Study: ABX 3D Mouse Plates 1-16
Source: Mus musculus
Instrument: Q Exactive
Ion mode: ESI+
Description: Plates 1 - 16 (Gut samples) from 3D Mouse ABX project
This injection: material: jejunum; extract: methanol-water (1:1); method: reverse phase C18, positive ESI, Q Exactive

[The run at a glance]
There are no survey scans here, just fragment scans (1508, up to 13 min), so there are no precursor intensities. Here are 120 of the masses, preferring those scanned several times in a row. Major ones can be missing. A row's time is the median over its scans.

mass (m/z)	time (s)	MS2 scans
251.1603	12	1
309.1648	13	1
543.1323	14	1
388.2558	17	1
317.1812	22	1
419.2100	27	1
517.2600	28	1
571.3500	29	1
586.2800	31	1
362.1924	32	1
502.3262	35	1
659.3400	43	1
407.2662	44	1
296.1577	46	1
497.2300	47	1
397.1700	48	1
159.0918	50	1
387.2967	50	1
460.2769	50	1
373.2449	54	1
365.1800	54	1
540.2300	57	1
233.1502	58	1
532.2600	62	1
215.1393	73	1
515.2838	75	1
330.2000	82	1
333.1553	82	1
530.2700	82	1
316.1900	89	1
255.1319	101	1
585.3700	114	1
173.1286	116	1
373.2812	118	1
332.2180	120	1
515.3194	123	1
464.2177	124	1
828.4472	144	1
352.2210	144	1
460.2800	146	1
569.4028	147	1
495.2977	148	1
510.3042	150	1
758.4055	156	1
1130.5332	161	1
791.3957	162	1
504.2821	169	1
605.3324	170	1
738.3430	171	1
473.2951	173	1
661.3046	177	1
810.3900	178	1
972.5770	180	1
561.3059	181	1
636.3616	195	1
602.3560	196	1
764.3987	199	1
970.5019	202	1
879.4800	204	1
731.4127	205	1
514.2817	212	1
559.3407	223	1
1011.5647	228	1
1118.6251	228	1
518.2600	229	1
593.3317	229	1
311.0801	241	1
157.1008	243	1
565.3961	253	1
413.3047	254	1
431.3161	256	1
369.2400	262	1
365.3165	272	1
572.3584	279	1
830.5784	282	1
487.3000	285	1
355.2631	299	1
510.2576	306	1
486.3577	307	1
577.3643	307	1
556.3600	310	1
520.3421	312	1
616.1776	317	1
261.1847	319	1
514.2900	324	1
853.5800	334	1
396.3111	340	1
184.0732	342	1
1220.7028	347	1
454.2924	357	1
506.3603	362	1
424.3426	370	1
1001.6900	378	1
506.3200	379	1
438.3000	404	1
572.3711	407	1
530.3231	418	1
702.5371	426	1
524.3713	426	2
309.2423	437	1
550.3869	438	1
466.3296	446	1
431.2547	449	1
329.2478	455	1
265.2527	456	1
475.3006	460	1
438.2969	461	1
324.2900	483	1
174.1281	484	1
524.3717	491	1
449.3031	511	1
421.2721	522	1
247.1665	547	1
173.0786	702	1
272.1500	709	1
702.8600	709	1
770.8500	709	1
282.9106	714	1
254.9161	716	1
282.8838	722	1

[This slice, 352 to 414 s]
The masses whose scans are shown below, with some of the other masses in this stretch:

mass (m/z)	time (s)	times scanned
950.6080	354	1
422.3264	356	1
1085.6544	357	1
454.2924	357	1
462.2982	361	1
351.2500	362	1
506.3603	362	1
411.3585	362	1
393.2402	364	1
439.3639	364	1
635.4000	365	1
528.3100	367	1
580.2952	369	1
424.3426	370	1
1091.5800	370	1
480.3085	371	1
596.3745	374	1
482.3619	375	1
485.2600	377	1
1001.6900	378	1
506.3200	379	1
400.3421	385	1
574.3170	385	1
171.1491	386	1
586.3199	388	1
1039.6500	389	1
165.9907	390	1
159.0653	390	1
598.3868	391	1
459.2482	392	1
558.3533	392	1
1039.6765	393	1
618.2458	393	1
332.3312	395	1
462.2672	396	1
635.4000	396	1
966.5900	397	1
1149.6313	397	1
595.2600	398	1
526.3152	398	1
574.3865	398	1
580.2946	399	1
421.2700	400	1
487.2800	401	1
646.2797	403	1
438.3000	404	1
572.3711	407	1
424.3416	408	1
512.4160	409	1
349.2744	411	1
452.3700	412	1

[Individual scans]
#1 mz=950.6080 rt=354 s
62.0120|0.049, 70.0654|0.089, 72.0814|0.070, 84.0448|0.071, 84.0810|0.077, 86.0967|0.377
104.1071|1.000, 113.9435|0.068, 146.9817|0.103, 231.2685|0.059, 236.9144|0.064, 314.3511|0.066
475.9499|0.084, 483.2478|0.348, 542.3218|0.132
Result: Low-mass fragments fit 104.1071 C5H14NO+, 86.0967 C5H12N+, 84.0810 C5H10N+, 84.0448 C4H6NO+, 72.0814 C4H10N+, 70.0654 C4H8N+.

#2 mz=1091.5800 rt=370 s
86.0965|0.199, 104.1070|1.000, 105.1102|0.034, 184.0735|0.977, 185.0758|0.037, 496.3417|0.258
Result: Low-mass fragments fit 104.1070 C5H14NO+, 86.0965 C5H12N+.

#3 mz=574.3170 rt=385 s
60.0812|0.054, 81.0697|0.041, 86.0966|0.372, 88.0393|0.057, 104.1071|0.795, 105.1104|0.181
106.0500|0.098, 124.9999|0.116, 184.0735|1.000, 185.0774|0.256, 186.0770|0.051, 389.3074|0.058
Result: Likely the lipid LPS 22:4 (C28H48NO9P, [M+H]+).
Assigned peaks: 60.0812 = C3H10N+ | 81.0697 = C6H9+ | 86.0966 = C5H12N+ | 88.0393 = C3H6NO2+ | 104.1071 = C5H14NO+ | 106.0500 = C3H8NO3+ | 124.9999 = C2H6O4P+ | 184.0735 = C5H15NO4P+

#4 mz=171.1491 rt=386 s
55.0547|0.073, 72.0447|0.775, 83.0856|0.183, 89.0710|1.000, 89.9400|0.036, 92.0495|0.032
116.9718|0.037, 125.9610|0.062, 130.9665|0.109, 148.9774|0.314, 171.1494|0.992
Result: [M+H]+ of C9H18N2O; best candidate, uncertain: 3-Cyclohexyl-1,1-dimethylurea, CN(C)C(=O)NC1CCCCC1.
Assigned peaks: 55.0547 = C4H7+ | 72.0447 = C3H6NO+ (loss of C6H13N) | 83.0856 = C6H11+ (loss of C3H8N2O) | 89.0710 = C3H9N2O+ (loss of C6H10) | 171.1494 = C9H19N2O+ (precursor)
Structure candidates for C9H18N2O [M+H]+, most likely first: 3-Cyclohexyl-1,1-dimethylurea, CN(C)C(=O)NC1CCCCC1 0.58 | not listed 0.42

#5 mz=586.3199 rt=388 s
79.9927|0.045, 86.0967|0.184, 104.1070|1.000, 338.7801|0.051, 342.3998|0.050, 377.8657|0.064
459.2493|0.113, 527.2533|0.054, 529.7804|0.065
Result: Low-mass fragments fit 104.1070 C5H14NO+, 86.0967 C5H12N+.

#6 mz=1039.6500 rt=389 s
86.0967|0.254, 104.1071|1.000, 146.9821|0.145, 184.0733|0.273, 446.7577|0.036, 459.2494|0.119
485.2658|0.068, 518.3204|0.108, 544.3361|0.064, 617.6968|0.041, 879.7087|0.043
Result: Low-mass fragments fit 104.1071 C5H14NO+, 86.0967 C5H12N+.

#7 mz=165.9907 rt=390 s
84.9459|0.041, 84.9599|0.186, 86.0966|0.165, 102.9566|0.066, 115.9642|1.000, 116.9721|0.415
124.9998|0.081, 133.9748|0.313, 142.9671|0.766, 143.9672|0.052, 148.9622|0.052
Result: Likely inorganic or metal-containing ion.

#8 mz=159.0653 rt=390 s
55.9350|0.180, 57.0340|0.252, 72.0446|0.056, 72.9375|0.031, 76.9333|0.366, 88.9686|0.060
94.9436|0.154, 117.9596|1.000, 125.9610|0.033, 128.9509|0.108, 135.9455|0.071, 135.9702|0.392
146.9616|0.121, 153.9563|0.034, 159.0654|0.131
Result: C7H11O4+; most likely C7H10O4 as [M+H]+. No structure assigned. Much of the strong signal is not assigned to this ion.

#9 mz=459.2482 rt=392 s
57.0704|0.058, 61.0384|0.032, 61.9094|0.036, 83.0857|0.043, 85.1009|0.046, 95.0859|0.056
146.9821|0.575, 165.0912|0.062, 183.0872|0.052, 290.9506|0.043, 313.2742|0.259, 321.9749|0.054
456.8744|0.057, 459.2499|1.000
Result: Ion formula probably C21H41NaO7P+. Class: Glycerophospholipids.
Assigned peaks: 57.0704 = C4H9+ | 83.0857 = C6H11+ | 85.1009 = C6H13+ | 95.0859 = C7H11+ | 146.9821 = C2H5NaO4P+ | 165.0912 = C10H13O2+ | 313.2742 = C19H37O3+ | 459.2499 = C21H41NaO7P+ (precursor)
Structure candidates for C21H41O7P [M+Na]+, most likely first: CCCCCCCCCCCCCCCC(=O)OCC(O)COP1(=O)OCCO1 (in silico) 0.12 | not listed 0.88

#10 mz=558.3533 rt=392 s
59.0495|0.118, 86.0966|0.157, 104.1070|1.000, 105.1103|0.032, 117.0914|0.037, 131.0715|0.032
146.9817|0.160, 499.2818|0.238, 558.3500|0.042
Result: A weak lead: LPC 19:1, C27H54NO7P, [M+Na]+.
Assigned peaks: 59.0495 = C3H7O+ | 86.0966 = C5H12N+ | 104.1070 = C5H14NO+ | 146.9817 = C2H5NaO4P+ | 499.2818 = C24H45NaO7P+ (loss of C3H9N) | 558.3500 = C27H54NNaO7P+ (precursor)

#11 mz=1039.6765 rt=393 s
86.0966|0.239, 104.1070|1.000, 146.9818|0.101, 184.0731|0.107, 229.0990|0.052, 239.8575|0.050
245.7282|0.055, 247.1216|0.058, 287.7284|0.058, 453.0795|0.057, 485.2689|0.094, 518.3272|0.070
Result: Likely the lipid LPC 18:2 (C26H50NO7P, [2M+H]+). Another ion of the same compound would help confirm this.
Assigned peaks: 86.0966 = C5H12N+ | 104.1070 = C5H14NO+ | 184.0731 = C5H15NO4P+ | 229.0990 = C11H18O3P+ | 518.3272 = C33H44NO4+

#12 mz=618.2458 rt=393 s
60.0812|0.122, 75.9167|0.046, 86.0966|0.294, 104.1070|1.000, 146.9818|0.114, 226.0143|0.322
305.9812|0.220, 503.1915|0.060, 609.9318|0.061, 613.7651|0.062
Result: Low-mass fragments fit 104.1070 C5H14NO+, 86.0966 C5H12N+, 60.0812 C3H10N+.

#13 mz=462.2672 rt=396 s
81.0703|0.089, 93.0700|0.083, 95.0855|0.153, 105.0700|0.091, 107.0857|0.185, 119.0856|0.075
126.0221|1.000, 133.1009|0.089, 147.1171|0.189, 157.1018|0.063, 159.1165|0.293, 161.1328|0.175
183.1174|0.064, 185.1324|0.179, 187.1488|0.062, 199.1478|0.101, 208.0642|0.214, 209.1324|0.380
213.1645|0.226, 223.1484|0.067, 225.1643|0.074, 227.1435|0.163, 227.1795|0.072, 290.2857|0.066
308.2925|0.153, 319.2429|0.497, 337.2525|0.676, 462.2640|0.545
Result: Tentative formulas, best first: C26H40NO4S+, score 0.87. Top candidate: [M+H]+ of C26H39NO4S. Under C26H40NO4S+: fragments: 337.2525 C24H33O+, 319.2429 C24H31+, 290.2857 C20H36N+, 227.1795 C17H23+, 227.1435 C16H19O+, 225.1643 C17H21+, 223.1484 C17H19+, 213.1645 C16H21+, 209.1324 C16H17+, 208.0642 C7H14NO4S+, 199.1478 C15H19+, 187.1488 C14H19+, 185.1324 C14H17+, 183.1174 C14H15+, 161.1328 C12H17+, 159.1165 C12H15+, 157.1018 C12H13+, 147.1171 C11H15+, 133.1009 C10H13+, 126.0221 C2H8NO3S+, 119.0856 C9H11+, 107.0857 C8H11+, 105.0700 C8H9+, 95.0855 C7H11+, 93.0700 C7H9+, 81.0703 C6H9+.

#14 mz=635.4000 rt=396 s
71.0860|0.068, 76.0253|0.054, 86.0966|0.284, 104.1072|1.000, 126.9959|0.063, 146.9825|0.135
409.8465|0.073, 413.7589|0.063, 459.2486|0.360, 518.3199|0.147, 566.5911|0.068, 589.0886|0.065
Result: Low-mass fragments fit 104.1072 C5H14NO+, 86.0966 C5H12N+, 71.0860 C5H11+.

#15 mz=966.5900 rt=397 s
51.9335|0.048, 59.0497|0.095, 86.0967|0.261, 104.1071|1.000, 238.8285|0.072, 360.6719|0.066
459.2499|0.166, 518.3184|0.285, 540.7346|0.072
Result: Low-mass fragments fit 104.1071 C5H14NO+, 86.0967 C5H12N+, 59.0497 C3H7O+.

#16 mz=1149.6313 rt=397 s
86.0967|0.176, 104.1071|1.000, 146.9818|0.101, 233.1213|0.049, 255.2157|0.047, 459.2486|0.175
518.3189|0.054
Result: Low-mass fragments fit 104.1071 C5H14NO+, 86.0967 C5H12N+.

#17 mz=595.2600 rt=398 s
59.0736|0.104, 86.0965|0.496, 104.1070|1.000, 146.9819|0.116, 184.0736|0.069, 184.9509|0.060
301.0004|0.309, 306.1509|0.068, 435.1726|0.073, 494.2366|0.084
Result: Low-mass fragments fit 104.1070 C5H14NO+, 86.0965 C5H12N+.

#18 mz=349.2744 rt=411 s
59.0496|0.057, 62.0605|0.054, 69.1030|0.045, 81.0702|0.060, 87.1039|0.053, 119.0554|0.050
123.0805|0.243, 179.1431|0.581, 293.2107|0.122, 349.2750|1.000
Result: C22H37O3+; most likely C22H36O3 as [M+H]+. No structure assigned.
Assigned peaks: 59.0496 = C3H7O+ | 81.0702 = C6H9+ | 123.0805 = C8H11O+ | 179.1431 = C12H19O+ | 293.2107 = C18H29O3+ (loss of C4H8) | 349.2750 = C22H37O3+ (precursor)
Structure candidates for C22H36O3 [M+H]+, most likely first: 12,15-Epoxy-13,14-dimethyleicosa-10,12,14-trienoic acid, CCCCCc1oc(C=CCCCCCCCCC(=O)O)c(C)c1C 0.38 | not listed 0.62

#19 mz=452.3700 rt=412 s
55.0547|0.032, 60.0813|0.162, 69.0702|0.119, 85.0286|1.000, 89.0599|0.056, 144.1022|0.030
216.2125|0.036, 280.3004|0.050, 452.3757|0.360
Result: Ion formula probably C25H51NNaO4+. Another ion of the same compound would help confirm this.
Assigned peaks: 60.0813 = C3H10N+ | 69.0702 = C5H9+ | 85.0286 = C4H5O2+ | 280.3004 = C19H38N+ | 452.3757 = C25H51NNaO4+ (precursor)

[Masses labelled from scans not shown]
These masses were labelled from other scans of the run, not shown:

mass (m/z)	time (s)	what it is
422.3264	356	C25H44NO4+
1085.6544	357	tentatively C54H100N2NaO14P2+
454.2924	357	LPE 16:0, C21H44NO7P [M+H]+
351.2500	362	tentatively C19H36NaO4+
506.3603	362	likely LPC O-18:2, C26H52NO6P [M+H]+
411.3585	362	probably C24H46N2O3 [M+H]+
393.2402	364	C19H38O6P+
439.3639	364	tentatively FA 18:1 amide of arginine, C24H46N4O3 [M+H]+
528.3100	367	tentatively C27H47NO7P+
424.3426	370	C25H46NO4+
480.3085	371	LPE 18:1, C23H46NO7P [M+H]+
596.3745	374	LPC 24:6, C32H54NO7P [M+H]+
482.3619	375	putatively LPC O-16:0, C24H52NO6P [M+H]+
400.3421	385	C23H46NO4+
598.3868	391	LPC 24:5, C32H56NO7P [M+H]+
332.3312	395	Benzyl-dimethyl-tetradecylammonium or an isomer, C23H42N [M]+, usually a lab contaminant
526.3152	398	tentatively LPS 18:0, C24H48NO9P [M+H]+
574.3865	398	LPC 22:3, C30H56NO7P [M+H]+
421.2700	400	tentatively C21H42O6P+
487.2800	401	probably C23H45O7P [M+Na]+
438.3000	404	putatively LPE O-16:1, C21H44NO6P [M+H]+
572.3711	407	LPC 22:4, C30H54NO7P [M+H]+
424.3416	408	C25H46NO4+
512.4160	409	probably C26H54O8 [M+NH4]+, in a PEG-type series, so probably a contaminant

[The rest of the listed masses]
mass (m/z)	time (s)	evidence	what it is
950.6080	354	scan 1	no label
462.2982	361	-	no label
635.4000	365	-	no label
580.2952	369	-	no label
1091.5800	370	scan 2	no label
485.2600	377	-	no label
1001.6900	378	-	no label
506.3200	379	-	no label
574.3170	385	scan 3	likely LPS 22:4, C28H48NO9P [M+H]+
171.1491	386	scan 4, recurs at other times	tentatively 3-Cyclohexyl-1,1-dimethylurea, C9H18N2O [M+H]+ (perhaps background, or a peak's tail)
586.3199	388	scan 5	no label
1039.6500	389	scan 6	no label
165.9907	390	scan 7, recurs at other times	probably an inorganic or metal-containing ion (perhaps background, or a peak's tail)
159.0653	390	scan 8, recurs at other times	probably C7H10O4 [M+H]+ (the spectrum may be mixed) (perhaps background, or a peak's tail)
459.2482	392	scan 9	tentatively C21H41NaO7P+
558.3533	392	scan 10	tentatively LPC 19:1, C27H54NO7P [M+Na]+
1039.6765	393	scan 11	likely LPC 18:2, C26H50NO7P [2M+H]+
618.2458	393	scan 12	no label
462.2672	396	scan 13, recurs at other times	no label (perhaps background, or a peak's tail)
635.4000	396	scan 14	no label
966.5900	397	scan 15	no label
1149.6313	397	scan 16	no label
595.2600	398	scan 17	no label
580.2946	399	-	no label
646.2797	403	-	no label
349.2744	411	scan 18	probably C22H36O3 [M+H]+
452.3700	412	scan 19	tentatively C25H51NNaO4+